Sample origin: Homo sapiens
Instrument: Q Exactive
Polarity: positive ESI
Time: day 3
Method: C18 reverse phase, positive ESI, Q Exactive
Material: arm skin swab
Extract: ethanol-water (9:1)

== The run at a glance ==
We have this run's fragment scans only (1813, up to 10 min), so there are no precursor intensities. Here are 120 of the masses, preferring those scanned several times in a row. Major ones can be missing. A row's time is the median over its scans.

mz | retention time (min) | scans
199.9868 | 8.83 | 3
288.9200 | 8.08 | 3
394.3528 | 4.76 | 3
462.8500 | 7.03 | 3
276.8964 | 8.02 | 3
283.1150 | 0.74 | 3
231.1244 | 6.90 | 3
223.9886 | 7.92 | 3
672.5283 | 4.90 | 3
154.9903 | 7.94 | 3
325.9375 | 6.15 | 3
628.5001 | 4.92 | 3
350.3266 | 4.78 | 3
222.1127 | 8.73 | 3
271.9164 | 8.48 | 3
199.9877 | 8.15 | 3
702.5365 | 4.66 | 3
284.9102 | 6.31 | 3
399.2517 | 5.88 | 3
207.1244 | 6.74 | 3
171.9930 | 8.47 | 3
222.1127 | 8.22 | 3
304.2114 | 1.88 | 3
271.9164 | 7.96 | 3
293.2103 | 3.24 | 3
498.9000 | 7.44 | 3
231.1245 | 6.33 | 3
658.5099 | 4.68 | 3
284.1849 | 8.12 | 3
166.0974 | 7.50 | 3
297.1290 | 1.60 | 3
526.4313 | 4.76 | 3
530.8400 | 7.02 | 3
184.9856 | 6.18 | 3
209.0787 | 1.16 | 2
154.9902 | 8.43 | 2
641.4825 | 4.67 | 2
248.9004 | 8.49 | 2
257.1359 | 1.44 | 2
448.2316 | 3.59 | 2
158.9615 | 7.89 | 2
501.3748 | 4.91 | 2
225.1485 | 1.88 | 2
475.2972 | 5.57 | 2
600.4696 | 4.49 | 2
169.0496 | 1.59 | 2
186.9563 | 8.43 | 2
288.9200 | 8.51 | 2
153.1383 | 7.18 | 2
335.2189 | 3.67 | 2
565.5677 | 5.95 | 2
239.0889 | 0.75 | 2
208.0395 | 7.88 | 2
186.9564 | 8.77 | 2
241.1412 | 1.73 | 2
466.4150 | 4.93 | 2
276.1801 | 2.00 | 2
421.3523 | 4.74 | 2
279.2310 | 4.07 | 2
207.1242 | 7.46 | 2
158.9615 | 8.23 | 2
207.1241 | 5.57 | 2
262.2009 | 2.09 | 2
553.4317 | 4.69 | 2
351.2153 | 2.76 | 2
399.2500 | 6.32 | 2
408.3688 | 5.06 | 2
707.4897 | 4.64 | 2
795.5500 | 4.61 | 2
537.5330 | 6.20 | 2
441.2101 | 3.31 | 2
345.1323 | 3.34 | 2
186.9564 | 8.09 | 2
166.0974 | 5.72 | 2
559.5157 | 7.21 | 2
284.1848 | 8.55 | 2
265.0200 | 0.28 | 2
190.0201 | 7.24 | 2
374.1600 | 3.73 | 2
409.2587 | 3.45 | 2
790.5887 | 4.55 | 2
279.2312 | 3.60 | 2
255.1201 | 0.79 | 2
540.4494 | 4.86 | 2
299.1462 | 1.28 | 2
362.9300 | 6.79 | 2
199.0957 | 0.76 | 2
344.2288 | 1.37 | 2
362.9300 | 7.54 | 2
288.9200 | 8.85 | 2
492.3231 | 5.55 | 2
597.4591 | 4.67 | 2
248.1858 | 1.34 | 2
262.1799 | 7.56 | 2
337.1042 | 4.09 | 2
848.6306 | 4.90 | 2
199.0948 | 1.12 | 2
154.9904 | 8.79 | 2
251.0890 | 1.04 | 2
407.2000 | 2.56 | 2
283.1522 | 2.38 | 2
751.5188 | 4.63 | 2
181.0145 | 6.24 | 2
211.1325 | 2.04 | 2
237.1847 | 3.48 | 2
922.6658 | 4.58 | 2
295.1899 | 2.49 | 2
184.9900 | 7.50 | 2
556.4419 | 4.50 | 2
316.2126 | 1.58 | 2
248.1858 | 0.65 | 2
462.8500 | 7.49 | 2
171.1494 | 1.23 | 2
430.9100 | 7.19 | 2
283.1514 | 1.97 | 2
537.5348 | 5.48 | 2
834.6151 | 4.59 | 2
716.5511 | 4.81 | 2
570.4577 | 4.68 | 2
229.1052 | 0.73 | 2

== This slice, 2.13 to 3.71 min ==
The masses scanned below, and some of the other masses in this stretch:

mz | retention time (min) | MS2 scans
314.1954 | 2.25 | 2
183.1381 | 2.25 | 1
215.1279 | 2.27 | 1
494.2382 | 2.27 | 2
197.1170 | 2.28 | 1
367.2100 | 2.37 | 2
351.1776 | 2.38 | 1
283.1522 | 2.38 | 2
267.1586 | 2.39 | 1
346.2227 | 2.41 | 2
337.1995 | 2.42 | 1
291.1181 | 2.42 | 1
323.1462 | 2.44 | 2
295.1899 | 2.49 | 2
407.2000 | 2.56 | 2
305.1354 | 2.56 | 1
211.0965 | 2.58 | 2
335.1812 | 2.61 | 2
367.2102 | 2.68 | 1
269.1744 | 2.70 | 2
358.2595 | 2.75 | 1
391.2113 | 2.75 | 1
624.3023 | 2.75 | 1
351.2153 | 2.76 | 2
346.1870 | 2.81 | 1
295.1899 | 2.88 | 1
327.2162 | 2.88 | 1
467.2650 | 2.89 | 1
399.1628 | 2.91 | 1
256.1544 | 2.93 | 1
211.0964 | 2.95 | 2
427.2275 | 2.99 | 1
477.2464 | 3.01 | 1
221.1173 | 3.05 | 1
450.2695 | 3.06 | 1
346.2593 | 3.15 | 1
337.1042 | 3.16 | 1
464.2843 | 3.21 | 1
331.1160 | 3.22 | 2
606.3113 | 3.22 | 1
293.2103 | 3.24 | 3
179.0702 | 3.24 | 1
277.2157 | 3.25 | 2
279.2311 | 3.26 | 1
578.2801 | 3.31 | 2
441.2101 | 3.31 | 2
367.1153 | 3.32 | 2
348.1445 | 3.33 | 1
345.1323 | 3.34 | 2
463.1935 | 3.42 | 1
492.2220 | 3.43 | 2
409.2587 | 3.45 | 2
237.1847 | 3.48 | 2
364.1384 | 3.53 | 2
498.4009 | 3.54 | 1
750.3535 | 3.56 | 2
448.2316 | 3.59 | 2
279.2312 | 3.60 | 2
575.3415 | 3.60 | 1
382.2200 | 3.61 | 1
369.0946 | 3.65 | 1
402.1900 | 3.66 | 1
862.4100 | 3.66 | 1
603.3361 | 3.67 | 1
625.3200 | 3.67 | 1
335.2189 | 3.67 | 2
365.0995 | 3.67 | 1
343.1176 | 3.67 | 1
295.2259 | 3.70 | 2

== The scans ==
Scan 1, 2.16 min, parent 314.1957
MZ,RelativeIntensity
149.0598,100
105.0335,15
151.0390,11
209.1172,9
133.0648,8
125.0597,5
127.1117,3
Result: Tentative composition C16H28NO5+.
Chance of each structure for C16H24O5 [M+NH4]+: 2-[2-(2-propan-2-yloxyethoxy)ethoxy]ethyl benzoate, CC(C)OCCOCCOCCOC(=O)c1ccccc1 0.08 | 2-[2-(2-propoxyethoxy)ethoxy]ethyl benzoate, CCCOCCOCCOCCOC(=O)c1ccccc1 (in silico) 0.03 | not listed 0.89
Assigned peaks: m/z 105.0335 C7H5O+ | m/z 125.0597 C7H9O2+ (loss of C9H19NO3) | m/z 133.0648 C9H9O+ | m/z 149.0598 C9H9O2+ | m/z 151.0390 C8H7O3+ | m/z 209.1172 C12H17O3+ (loss of C4H11NO2)

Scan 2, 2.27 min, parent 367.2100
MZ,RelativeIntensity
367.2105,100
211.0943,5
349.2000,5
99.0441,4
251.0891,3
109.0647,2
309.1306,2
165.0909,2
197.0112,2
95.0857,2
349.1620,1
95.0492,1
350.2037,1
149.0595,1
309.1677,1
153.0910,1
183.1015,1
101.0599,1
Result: C20H31O6+; most likely C20H30O6 as [M+H]+. No structure assigned. A better scan would help confirm this.
Assigned peaks: m/z 95.0492 C6H7O+ | m/z 95.0857 C7H11+ | m/z 99.0441 C5H7O2+ | m/z 101.0599 C5H9O2+ | m/z 109.0647 C7H9O+ | m/z 149.0595 C9H9O2+ | m/z 153.0910 C9H13O2+ | m/z 165.0909 C10H13O2+ | m/z 183.1015 C10H15O3+ (loss of C10H16O3) | m/z 349.2000 C20H29O5+ (loss of H2O) | m/z 367.2105 precursor

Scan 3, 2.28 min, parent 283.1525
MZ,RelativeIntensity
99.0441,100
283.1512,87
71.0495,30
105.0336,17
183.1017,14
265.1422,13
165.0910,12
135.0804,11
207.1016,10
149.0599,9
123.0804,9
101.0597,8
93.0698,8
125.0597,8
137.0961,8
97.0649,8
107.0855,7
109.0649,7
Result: Formula candidates: C15H23O5+ 0.80. If C15H23O5+: fragment formulas: 265.1422 C15H21O4+, 207.1016 C12H15O3+, 183.1017 C10H15O3+, 165.0910 C10H13O2+, 149.0599 C9H9O2+, 137.0961 C9H13O+, 135.0804 C9H11O+, 125.0597 C7H9O2+, 123.0804 C8H11O+, 109.0649 C7H9O+, 107.0855 C8H11+, 105.0336 C7H5O+, 101.0597 C5H9O2+, 99.0441 C5H7O2+, 97.0649 C6H9O+, 93.0698 C7H9+, 71.0495 C4H7O+. Losses from the precursor: H2O to 265.1422.

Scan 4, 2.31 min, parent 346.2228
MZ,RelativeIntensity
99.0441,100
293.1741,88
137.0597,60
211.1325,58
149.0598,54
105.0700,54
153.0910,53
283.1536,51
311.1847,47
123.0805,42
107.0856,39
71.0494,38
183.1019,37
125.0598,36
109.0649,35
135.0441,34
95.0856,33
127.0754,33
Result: C17H32NO6+; most likely C17H28O6 as [M+NH4]+. No structure assigned.
Assigned peaks: m/z 71.0494 C4H7O+ | m/z 95.0856 C7H11+ | m/z 99.0441 C5H7O2+ | m/z 105.0700 C8H9+ | m/z 107.0856 C8H11+ | m/z 109.0649 C7H9O+ | m/z 123.0805 C8H11O+ | m/z 125.0598 C7H9O2+ | m/z 127.0754 C7H11O2+ | m/z 135.0441 C8H7O2+ | m/z 137.0597 C8H9O2+ | m/z 149.0598 C9H9O2+ | m/z 153.0910 C9H13O2+ (loss of C8H19NO4) | m/z 183.1019 C10H15O3+ (loss of C7H17NO3) | m/z 211.1325 C12H19O3+ (loss of C5H13NO3) | m/z 283.1536 C15H23O5+ | m/z 293.1741 C17H25O4+ (loss of 2 H2O + NH3) | m/z 311.1847 C17H27O5+ (loss of H2O + NH3)

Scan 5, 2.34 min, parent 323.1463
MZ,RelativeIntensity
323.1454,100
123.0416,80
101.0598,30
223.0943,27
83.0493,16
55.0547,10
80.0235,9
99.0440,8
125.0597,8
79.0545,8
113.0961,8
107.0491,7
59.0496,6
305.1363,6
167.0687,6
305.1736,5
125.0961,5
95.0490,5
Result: C15H24NaO6+; most likely C15H24O6 as [M+Na]+. No structure assigned.
Assigned peaks: m/z 55.0547 C4H7+ | m/z 59.0496 C3H7O+ | m/z 79.0545 C6H7+ | m/z 83.0493 C5H7O+ | m/z 95.0490 C6H7O+ | m/z 99.0440 C5H7O2+ | m/z 101.0598 C5H9O2+ | m/z 107.0491 C7H7O+ | m/z 113.0961 C7H13O+ | m/z 123.0416 C5H8NaO2+ | m/z 125.0597 C7H9O2+ (loss of C8H15NaO4) | m/z 125.0961 C8H13O+ (loss of C7H11NaO5) | m/z 167.0687 C7H12NaO3+ (loss of C8H12O3) | m/z 223.0943 C10H16NaO4+ (loss of C5H8O2) | m/z 305.1363 C15H22NaO5+ (loss of H2O) | m/z 323.1454 precursor

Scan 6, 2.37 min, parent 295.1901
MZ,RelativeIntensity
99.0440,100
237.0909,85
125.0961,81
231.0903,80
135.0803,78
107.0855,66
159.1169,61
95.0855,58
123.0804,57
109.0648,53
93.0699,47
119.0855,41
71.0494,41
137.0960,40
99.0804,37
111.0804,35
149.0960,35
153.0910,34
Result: C17H27O4+; most likely C17H26O4 as [M+H]+. No structure assigned.
Assigned peaks: m/z 71.0494 C4H7O+ | m/z 93.0699 C7H9+ | m/z 95.0855 C7H11+ | m/z 99.0440 C5H7O2+ (loss of C12H20O2) | m/z 99.0804 C6H11O+ (loss of C11H16O3) | m/z 107.0855 C8H11+ (loss of C9H16O4) | m/z 109.0648 C7H9O+ (loss of C10H18O3) | m/z 111.0804 C7H11O+ (loss of C10H16O3) | m/z 119.0855 C9H11+ (loss of C8H16O4) | m/z 123.0804 C8H11O+ (loss of C9H16O3) | m/z 125.0961 C8H13O+ (loss of C9H14O3) | m/z 135.0803 C9H11O+ (loss of C8H16O3) | m/z 137.0960 C9H13O+ (loss of C8H14O3) | m/z 149.0960 C10H13O+ (loss of C7H14O3) | m/z 153.0910 C9H13O2+ (loss of C8H14O2) | m/z 159.1169 C12H15+ (loss of C5H12O4)

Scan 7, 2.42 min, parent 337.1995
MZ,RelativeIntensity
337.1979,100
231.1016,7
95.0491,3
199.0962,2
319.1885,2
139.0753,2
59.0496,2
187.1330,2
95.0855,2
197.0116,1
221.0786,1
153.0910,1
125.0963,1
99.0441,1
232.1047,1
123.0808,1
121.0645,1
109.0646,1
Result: Formula candidates: C19H29O5+ 0.61. If C19H29O5+: fragment formulas: 319.1885 C19H27O4+, 199.0962 C10H15O4+, 187.1330 C10H19O3+, 153.0910 C9H13O2+, 139.0753 C8H11O2+, 125.0963 C8H13O+, 123.0808 C8H11O+, 121.0645 C8H9O+, 109.0646 C7H9O+, 99.0441 C5H7O2+, 95.0855 C7H11+, 95.0491 C6H7O+, 59.0496 C3H7O+. Losses from the precursor: H2O to 319.1885.

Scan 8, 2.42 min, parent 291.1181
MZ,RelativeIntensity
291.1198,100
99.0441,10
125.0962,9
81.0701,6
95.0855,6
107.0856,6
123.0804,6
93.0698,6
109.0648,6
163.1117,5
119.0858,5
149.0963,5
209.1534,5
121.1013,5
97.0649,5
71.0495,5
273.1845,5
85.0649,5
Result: C14H20NaO5+; most likely C14H20O5 as [M+Na]+. No structure assigned.
Assigned peaks: m/z 71.0495 C4H7O+ | m/z 81.0701 C6H9+ | m/z 85.0649 C5H9O+ | m/z 93.0698 C7H9+ (loss of C7H11NaO5) | m/z 95.0855 C7H11+ (loss of C7H9NaO5) | m/z 97.0649 C6H9O+ (loss of C8H11NaO4) | m/z 99.0441 C5H7O2+ (loss of C9H13NaO3) | m/z 107.0856 C8H11+ (loss of C6H9NaO5) | m/z 109.0648 C7H9O+ (loss of C7H11NaO4) | m/z 119.0858 C9H11+ (loss of C5H9NaO5) | m/z 121.1013 C9H13+ (loss of C5H7NaO5) | m/z 123.0804 C8H11O+ (loss of C6H9NaO4) | m/z 125.0962 C8H13O+ (loss of C6H7NaO4) | m/z 149.0963 C10H13O+ (loss of C4H7NaO4) | m/z 163.1117 C11H15O+ (loss of C3H5NaO4) | m/z 291.1198 precursor

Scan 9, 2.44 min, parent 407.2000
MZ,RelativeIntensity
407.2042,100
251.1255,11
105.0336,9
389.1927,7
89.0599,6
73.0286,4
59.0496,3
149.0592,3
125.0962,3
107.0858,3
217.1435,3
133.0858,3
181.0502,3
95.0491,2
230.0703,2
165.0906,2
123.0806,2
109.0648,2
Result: Formula candidates: C17H31N2O9+ 0.33. By mass alone: 107.0858 C8H11+, 89.0599 C4H9O2+, 73.0286 C3H5O2+, 59.0496 C3H7O+.

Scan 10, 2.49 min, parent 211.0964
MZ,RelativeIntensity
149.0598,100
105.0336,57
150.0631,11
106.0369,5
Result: Tentatively 2-(2-Hydroxyethoxy)ethyl benzoate, O=C(OCCOCCO)c1ccccc1 or a related isomer (C11H14O4, [M+H]+). Class: Benzene and substituted derivatives.
Chance of each structure for C11H14O4 [M+H]+: 2-(2-Hydroxyethoxy)ethyl benzoate, O=C(OCCOCCO)c1ccccc1 0.22 | not listed 0.78
Assigned peaks: m/z 105.0336 C7H5O+ (loss of C4H10O3) | m/z 149.0598 C9H9O2+ (loss of C2H6O2)

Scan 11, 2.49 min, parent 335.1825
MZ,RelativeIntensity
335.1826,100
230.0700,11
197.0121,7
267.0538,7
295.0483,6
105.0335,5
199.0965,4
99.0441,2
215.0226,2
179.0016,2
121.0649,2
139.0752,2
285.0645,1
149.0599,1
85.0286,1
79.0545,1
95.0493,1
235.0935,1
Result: The ion is C17H28NaO5+. A better scan would help confirm this.

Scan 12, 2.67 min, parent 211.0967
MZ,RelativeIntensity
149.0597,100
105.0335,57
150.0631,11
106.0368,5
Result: Tentatively 2-(2-Hydroxyethoxy)ethyl benzoate, O=C(OCCOCCO)c1ccccc1 or a related isomer (C11H14O4, [M+H]+). Class: Benzene and substituted derivatives.
Chance of each structure for C11H14O4 [M+H]+: 2-(2-Hydroxyethoxy)ethyl benzoate, O=C(OCCOCCO)c1ccccc1 0.44 | not listed 0.56
Assigned peaks: m/z 105.0335 C7H5O+ (loss of C4H10O3) | m/z 149.0597 C9H9O2+ (loss of C2H6O2)

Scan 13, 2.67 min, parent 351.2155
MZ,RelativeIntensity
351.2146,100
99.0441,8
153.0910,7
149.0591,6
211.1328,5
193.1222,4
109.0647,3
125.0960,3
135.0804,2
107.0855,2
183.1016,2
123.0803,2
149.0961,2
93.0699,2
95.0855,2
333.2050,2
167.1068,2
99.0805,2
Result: C20H31O5+; most likely C20H30O5 as [M+H]+. No structure assigned.
Assigned peaks: m/z 93.0699 C7H9+ | m/z 95.0855 C7H11+ | m/z 99.0441 C5H7O2+ | m/z 99.0805 C6H11O+ | m/z 107.0855 C8H11+ | m/z 109.0647 C7H9O+ | m/z 123.0803 C8H11O+ | m/z 125.0960 C8H13O+ | m/z 135.0804 C9H11O+ | m/z 149.0591 C9H9O2+ | m/z 149.0961 C10H13O+ | m/z 153.0910 C9H13O2+ (loss of C11H18O3) | m/z 167.1068 C10H15O2+ (loss of C10H16O3) | m/z 183.1016 C10H15O3+ (loss of C10H16O2) | m/z 193.1222 C12H17O2+ (loss of C8H14O3) | m/z 211.1328 C12H19O3+ (loss of C8H12O2) | m/z 333.2050 C20H29O4+ (loss of H2O) | m/z 351.2146 precursor

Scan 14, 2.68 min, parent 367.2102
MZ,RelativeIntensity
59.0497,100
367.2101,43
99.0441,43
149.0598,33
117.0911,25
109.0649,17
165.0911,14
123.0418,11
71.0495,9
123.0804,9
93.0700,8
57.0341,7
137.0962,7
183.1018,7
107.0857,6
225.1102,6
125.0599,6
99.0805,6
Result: Tentative composition C20H31O6+. A better scan would help confirm this.
Assigned peaks: m/z 57.0341 C3H5O+ | m/z 59.0497 C3H7O+ | m/z 71.0495 C4H7O+ | m/z 93.0700 C7H9+ | m/z 99.0441 C5H7O2+ | m/z 99.0805 C6H11O+ | m/z 107.0857 C8H11+ | m/z 109.0649 C7H9O+ | m/z 117.0911 C6H13O2+ | m/z 123.0804 C8H11O+ | m/z 125.0599 C7H9O2+ | m/z 137.0962 C9H13O+ | m/z 149.0598 C9H9O2+ | m/z 165.0911 C10H13O2+ | m/z 183.1018 C10H15O3+ (loss of C10H16O3) | m/z 367.2101 precursor

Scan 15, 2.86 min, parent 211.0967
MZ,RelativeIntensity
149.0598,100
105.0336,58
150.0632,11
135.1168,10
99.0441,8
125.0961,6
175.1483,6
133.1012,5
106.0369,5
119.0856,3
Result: Tentatively 2-(2-Hydroxyethoxy)ethyl benzoate, O=C(OCCOCCO)c1ccccc1 or a related isomer (C11H14O4, [M+H]+). Class: Benzene and substituted derivatives.
Chance of each structure for C11H14O4 [M+H]+: 2-(2-Hydroxyethoxy)ethyl benzoate, O=C(OCCOCCO)c1ccccc1 0.43 | not listed 0.57
Assigned peaks: m/z 99.0441 C5H7O2+ (loss of C6H8O2) | m/z 105.0336 C7H5O+ (loss of C4H10O3) | m/z 125.0961 C8H13O+ (loss of C3H2O3) | m/z 133.1012 C10H13+ (loss of CH2O4) | m/z 149.0598 C9H9O2+ (loss of C2H6O2)

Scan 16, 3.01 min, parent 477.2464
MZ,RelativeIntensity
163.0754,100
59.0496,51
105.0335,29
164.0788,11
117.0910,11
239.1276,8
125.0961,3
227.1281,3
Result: C26H37O8+; most likely C13H18O4 as [2M+H]+. No structure assigned. Class: Benzene and substituted derivatives. Another ion of the same compound would help confirm this.
Assigned peaks: m/z 59.0496 C3H7O+ | m/z 105.0335 C7H5O+ | m/z 117.0910 C6H13O2+ | m/z 163.0754 C10H11O2+ | m/z 239.1276 C13H19O4+

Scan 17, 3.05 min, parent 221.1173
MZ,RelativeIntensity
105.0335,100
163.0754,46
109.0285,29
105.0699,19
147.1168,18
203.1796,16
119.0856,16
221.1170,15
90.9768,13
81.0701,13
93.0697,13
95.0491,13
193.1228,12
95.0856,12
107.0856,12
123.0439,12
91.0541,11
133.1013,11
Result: Elutes with scan 16, and the two masses fit one molecule, C13H18O4, as [2M+H]+ there and [M+H-H2O]+ here. That would make the ion C13H17O3+.
Assigned peaks: m/z 81.0701 C6H9+ (loss of C7H8O3) | m/z 91.0541 C7H7+ (loss of C6H10O3) | m/z 93.0697 C7H9+ (loss of C6H8O3) | m/z 95.0491 C6H7O+ (loss of C7H10O2) | m/z 95.0856 C7H11+ (loss of C6H6O3) | m/z 105.0335 C7H5O+ (loss of C6H12O2) | m/z 105.0699 C8H9+ (loss of C5H8O3) | m/z 107.0856 C8H11+ (loss of C5H6O3) | m/z 109.0285 C6H5O2+ (loss of C7H12O) | m/z 119.0856 C9H11+ (loss of C4H6O3) | m/z 123.0439 C7H7O2+ (loss of C6H10O) | m/z 133.1013 C10H13+ (loss of C3H4O3) | m/z 147.1168 C11H15+ (loss of C2H2O3) | m/z 163.0754 C10H11O2+ (loss of C3H6O) | m/z 193.1228 C12H17O2+ (loss of CO) | m/z 221.1170 precursor

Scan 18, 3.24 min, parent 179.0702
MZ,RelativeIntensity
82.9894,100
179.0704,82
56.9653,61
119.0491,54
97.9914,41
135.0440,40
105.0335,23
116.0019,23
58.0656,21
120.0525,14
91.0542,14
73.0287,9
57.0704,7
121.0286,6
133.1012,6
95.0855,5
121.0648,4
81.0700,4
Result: Tentative composition C10H11O3+.

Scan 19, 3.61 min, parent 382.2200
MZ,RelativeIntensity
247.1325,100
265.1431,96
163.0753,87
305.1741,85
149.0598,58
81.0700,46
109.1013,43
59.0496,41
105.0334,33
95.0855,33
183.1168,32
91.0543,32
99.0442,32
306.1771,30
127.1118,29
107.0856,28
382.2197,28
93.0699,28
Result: C20H32NO6+; most likely C20H28O6 as [M+NH4]+. No structure assigned.
Assigned peaks: m/z 59.0496 C3H7O+ | m/z 81.0700 C6H9+ | m/z 91.0543 C7H7+ | m/z 93.0699 C7H9+ | m/z 95.0855 C7H11+ | m/z 99.0442 C5H7O2+ | m/z 105.0334 C7H5O+ | m/z 107.0856 C8H11+ | m/z 109.1013 C8H13+ | m/z 127.1118 C8H15O+ | m/z 149.0598 C9H9O2+ | m/z 163.0753 C10H11O2+ | m/z 183.1168 C14H15+ | m/z 247.1325 C15H19O3+ (loss of C5H13NO3) | m/z 265.1431 C15H21O4+ (loss of C5H11NO2) | m/z 305.1741 C18H25O4+ (loss of C2H7NO2) | m/z 382.2197 precursor

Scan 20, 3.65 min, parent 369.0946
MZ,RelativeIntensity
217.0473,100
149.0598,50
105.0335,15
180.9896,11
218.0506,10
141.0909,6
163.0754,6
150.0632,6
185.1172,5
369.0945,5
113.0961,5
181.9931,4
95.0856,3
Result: C18H18NaO7+; most likely C18H18O7 as [M+Na]+. No structure assigned. Another ion of the same compound would help confirm this.
Assigned peaks: m/z 105.0335 C7H5O+ | m/z 113.0961 C7H13O+ | m/z 141.0909 C8H13O2+ | m/z 149.0598 C9H9O2+ | m/z 163.0754 C10H11O2+ | m/z 217.0473 C10H10NaO4+ (loss of C8H8O3) | m/z 369.0945 precursor

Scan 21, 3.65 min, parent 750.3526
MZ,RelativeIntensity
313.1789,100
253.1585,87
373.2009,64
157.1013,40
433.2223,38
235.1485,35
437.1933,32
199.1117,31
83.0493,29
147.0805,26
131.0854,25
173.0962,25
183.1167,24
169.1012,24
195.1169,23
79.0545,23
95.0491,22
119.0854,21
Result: Tentative composition C34H56NO17+. A better scan would help confirm this.
Assigned peaks: m/z 79.0545 C6H7+ | m/z 83.0493 C5H7O+ | m/z 95.0491 C6H7O+ | m/z 119.0854 C9H11+ | m/z 131.0854 C10H11+ | m/z 147.0805 C10H11O+ | m/z 157.1013 C12H13+ | m/z 169.1012 C13H13+ | m/z 173.0962 C12H13O+ | m/z 183.1167 C14H15+ | m/z 195.1169 C15H15+ | m/z 199.1117 C14H15O+ | m/z 235.1485 C18H19+ | m/z 253.1585 C18H21O+ | m/z 313.1789 C20H25O3+ | m/z 373.2009 C22H29O5+ | m/z 433.2223 C24H33O7+

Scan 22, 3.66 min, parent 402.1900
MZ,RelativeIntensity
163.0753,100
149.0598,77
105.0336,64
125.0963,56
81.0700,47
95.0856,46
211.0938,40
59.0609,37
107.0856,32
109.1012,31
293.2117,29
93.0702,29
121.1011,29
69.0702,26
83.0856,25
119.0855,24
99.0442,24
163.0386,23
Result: Tentative composition C22H28NO6+. Another ion of the same compound would help confirm this.
Assigned peaks: m/z 69.0702 C5H9+ | m/z 81.0700 C6H9+ | m/z 83.0856 C6H11+ | m/z 93.0702 C7H9+ | m/z 95.0856 C7H11+ | m/z 99.0442 C5H7O2+ | m/z 105.0336 C7H5O+ | m/z 107.0856 C8H11+ | m/z 109.1012 C8H13+ | m/z 119.0855 C9H11+ | m/z 121.1011 C9H13+ | m/z 125.0963 C8H13O+ | m/z 149.0598 C9H9O2+ | m/z 163.0386 C9H7O3+ | m/z 163.0753 C10H11O2+

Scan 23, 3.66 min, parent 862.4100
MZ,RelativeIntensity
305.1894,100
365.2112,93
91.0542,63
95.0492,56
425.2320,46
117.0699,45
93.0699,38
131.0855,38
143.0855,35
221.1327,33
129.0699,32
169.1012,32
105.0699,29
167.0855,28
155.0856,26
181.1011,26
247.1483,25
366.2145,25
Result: By mass alone: 169.1012 C13H13+, 155.0856 C12H11+, 143.0855 C11H11+, 131.0855 C10H11+, 129.0699 C10H9+, 117.0699 C9H9+, 105.0699 C8H9+, 93.0699 C7H9+, 91.0542 C7H7+.

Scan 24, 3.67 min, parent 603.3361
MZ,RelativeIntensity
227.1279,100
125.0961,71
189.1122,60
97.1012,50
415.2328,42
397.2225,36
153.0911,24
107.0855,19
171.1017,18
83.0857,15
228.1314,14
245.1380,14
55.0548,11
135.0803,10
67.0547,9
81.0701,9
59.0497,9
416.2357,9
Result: Tentative composition C30H51O12+.
Assigned peaks: m/z 55.0548 C4H7+ | m/z 59.0497 C3H7O+ | m/z 67.0547 C5H7+ | m/z 81.0701 C6H9+ | m/z 83.0857 C6H11+ | m/z 97.1012 C7H13+ | m/z 107.0855 C8H11+ | m/z 125.0961 C8H13O+ | m/z 135.0803 C9H11O+ | m/z 153.0911 C9H13O2+ | m/z 171.1017 C9H15O3+ | m/z 189.1122 C9H17O4+ | m/z 227.1279 C12H19O4+ | m/z 245.1380 C12H21O5+ | m/z 397.2225 C21H33O7+ | m/z 415.2328 C21H35O8+ (loss of C9H16O4)

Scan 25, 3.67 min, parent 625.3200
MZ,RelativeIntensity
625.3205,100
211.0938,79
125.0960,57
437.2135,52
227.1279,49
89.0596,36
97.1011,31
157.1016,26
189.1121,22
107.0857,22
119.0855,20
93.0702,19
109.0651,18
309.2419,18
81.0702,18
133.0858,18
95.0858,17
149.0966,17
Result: Tentative composition C30H50NaO12+.
Assigned peaks: m/z 81.0702 C6H9+ | m/z 89.0596 C4H9O2+ | m/z 93.0702 C7H9+ | m/z 95.0858 C7H11+ | m/z 97.1011 C7H13+ | m/z 107.0857 C8H11+ | m/z 109.0651 C7H9O+ | m/z 119.0855 C9H11+ | m/z 125.0960 C8H13O+ | m/z 133.0858 C6H13O3+ | m/z 149.0966 C10H13O+ | m/z 157.1016 C12H13+ | m/z 189.1121 C9H17O4+ | m/z 211.0938 C9H16NaO4+ | m/z 227.1279 C12H19O4+ | m/z 437.2135 C21H34NaO8+ (loss of C9H16O4) | m/z 625.3205 precursor

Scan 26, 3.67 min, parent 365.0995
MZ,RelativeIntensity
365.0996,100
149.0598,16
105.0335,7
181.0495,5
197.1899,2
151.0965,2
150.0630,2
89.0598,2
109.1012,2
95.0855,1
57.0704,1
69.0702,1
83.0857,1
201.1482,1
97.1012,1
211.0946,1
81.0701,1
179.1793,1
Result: Tentative composition C19H18NaO6+.
Chance of each structure for C19H18O6 [M+Na]+: 2-[2-(2-oxo-2-phenylacetyl)oxyethoxy]ethyl benzoate, O=C(OCCOCCOC(=O)c1ccccc1)C(=O)c1ccccc1 0.17 | not listed 0.83
Assigned peaks: m/z 57.0704 C4H9+ | m/z 69.0702 C5H9+ | m/z 81.0701 C6H9+ | m/z 83.0857 C6H11+ | m/z 89.0598 C4H9O2+ | m/z 95.0855 C7H11+ | m/z 97.1012 C7H13+ | m/z 105.0335 C7H5O+ | m/z 109.1012 C8H13+ | m/z 149.0598 C9H9O2+ | m/z 181.0495 C9H9O4+ (loss of C10H9NaO2) | m/z 365.0996 precursor

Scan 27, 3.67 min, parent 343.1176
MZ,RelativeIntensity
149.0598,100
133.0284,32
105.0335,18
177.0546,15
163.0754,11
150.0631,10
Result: C19H19O6+; most likely C19H18O6 as [M+H]+. No structure assigned.
Chance of each structure for C19H18O6 [M+H]+: 2-[2-(2-oxo-2-phenylacetyl)oxyethoxy]ethyl benzoate, O=C(OCCOCCOC(=O)c1ccccc1)C(=O)c1ccccc1 0.25 | [3-(2-benzoyloxyethoxy)-3-oxopropyl] benzoate, O=C(CCOC(=O)c1ccccc1)OCCOC(=O)c1ccccc1 0.04 | not listed 0.71
Assigned peaks: m/z 105.0335 C7H5O+ | m/z 133.0284 C8H5O2+ | m/z 149.0598 C9H9O2+ (loss of C10H10O4) | m/z 163.0754 C10H11O2+ (loss of C9H8O4) | m/z 177.0546 C10H9O3+ (loss of C9H10O3)

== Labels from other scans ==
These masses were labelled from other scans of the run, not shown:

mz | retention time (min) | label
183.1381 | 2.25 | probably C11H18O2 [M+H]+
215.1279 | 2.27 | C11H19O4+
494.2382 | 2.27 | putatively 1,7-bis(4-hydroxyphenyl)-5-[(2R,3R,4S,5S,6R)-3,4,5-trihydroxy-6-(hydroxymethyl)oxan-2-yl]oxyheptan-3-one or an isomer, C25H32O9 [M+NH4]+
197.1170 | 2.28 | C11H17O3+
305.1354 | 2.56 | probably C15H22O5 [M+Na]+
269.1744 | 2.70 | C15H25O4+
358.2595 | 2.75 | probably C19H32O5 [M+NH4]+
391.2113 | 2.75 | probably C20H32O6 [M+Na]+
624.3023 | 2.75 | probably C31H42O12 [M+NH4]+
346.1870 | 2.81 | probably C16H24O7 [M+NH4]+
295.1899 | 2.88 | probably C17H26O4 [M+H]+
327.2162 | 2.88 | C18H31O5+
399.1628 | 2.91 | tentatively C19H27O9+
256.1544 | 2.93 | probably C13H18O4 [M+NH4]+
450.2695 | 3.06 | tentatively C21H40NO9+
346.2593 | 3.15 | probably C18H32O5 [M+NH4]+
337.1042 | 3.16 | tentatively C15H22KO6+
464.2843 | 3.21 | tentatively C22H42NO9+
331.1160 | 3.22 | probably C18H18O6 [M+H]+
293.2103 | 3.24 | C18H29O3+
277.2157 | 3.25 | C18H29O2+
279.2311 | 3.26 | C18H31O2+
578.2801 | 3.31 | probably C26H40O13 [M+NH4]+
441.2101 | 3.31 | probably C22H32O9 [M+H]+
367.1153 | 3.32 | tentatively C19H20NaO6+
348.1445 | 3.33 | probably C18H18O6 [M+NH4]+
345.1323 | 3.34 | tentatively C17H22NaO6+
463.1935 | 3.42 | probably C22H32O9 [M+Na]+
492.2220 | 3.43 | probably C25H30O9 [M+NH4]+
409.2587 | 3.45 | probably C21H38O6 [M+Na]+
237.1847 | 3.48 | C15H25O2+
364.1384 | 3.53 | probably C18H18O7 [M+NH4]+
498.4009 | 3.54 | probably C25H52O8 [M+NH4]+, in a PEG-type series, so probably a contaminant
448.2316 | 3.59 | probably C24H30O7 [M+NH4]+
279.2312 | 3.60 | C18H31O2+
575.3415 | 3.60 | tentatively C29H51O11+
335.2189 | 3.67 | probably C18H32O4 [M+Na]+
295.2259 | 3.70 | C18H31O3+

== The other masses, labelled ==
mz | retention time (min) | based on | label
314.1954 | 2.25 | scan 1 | tentatively C16H28NO5+
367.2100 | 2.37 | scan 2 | probably C20H30O6 [M+H]+
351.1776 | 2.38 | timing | probably [M+Na]+ of the molecule that gives 346.2227 (C17H28O6)
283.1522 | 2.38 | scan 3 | unlabelled
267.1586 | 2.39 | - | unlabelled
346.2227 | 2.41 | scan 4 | probably C17H28O6 [M+NH4]+
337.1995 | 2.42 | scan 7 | unlabelled
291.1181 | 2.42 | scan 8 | probably C14H20O5 [M+Na]+
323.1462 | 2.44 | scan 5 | probably C15H24O6 [M+Na]+
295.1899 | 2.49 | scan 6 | probably C17H26O4 [M+H]+
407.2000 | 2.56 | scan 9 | unlabelled
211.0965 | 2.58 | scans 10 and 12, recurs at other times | tentatively 2-(2-Hydroxyethoxy)ethyl benzoate or an isomer, C11H14O4 [M+H]+, usually a lab contaminant (perhaps background, or a peak's tail)
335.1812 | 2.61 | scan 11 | probably C17H28NaO5+
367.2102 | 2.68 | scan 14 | tentatively C20H31O6+
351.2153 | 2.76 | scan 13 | probably C20H30O5 [M+H]+
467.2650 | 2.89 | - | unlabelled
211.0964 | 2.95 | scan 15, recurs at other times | tentatively 2-(2-Hydroxyethoxy)ethyl benzoate or an isomer, C11H14O4 [M+H]+, usually a lab contaminant (perhaps background, or a peak's tail)
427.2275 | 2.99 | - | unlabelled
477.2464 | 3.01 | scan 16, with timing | probably [2M+H]+ of the molecule that gives 256.1544 (C13H18O4)
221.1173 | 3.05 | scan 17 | probably C13H16O3 [M+H]+
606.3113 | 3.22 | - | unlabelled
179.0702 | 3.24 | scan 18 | tentatively C10H11O3+
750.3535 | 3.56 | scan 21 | tentatively C34H56NO17+
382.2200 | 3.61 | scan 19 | probably C20H28O6 [M+NH4]+
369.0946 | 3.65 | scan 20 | probably C18H18O7 [M+Na]+
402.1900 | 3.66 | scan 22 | tentatively C22H28NO6+
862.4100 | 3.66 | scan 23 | unlabelled
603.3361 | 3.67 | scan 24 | tentatively C30H51O12+
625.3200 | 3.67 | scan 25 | tentatively C30H50NaO12+
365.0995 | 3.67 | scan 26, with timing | probably [M+Na]+ of the molecule that gives 343.1176 (C19H18O6)
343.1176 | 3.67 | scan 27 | probably C19H18O6 [M+H]+

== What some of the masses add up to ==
- At 2.41 min, 2 masses probably come from one molecule, C17H28O6: 346.2227 [M+NH4]+ and 351.1776 [M+Na]+.
- At 2.93 min, 2 masses probably come from one molecule, C13H18O4: 256.1544 [M+NH4]+ and 477.2464 [2M+H]+.
- At 3.67 min, 2 masses probably come from one molecule, C19H18O6: 343.1176 [M+H]+ and 365.0995 [M+Na]+.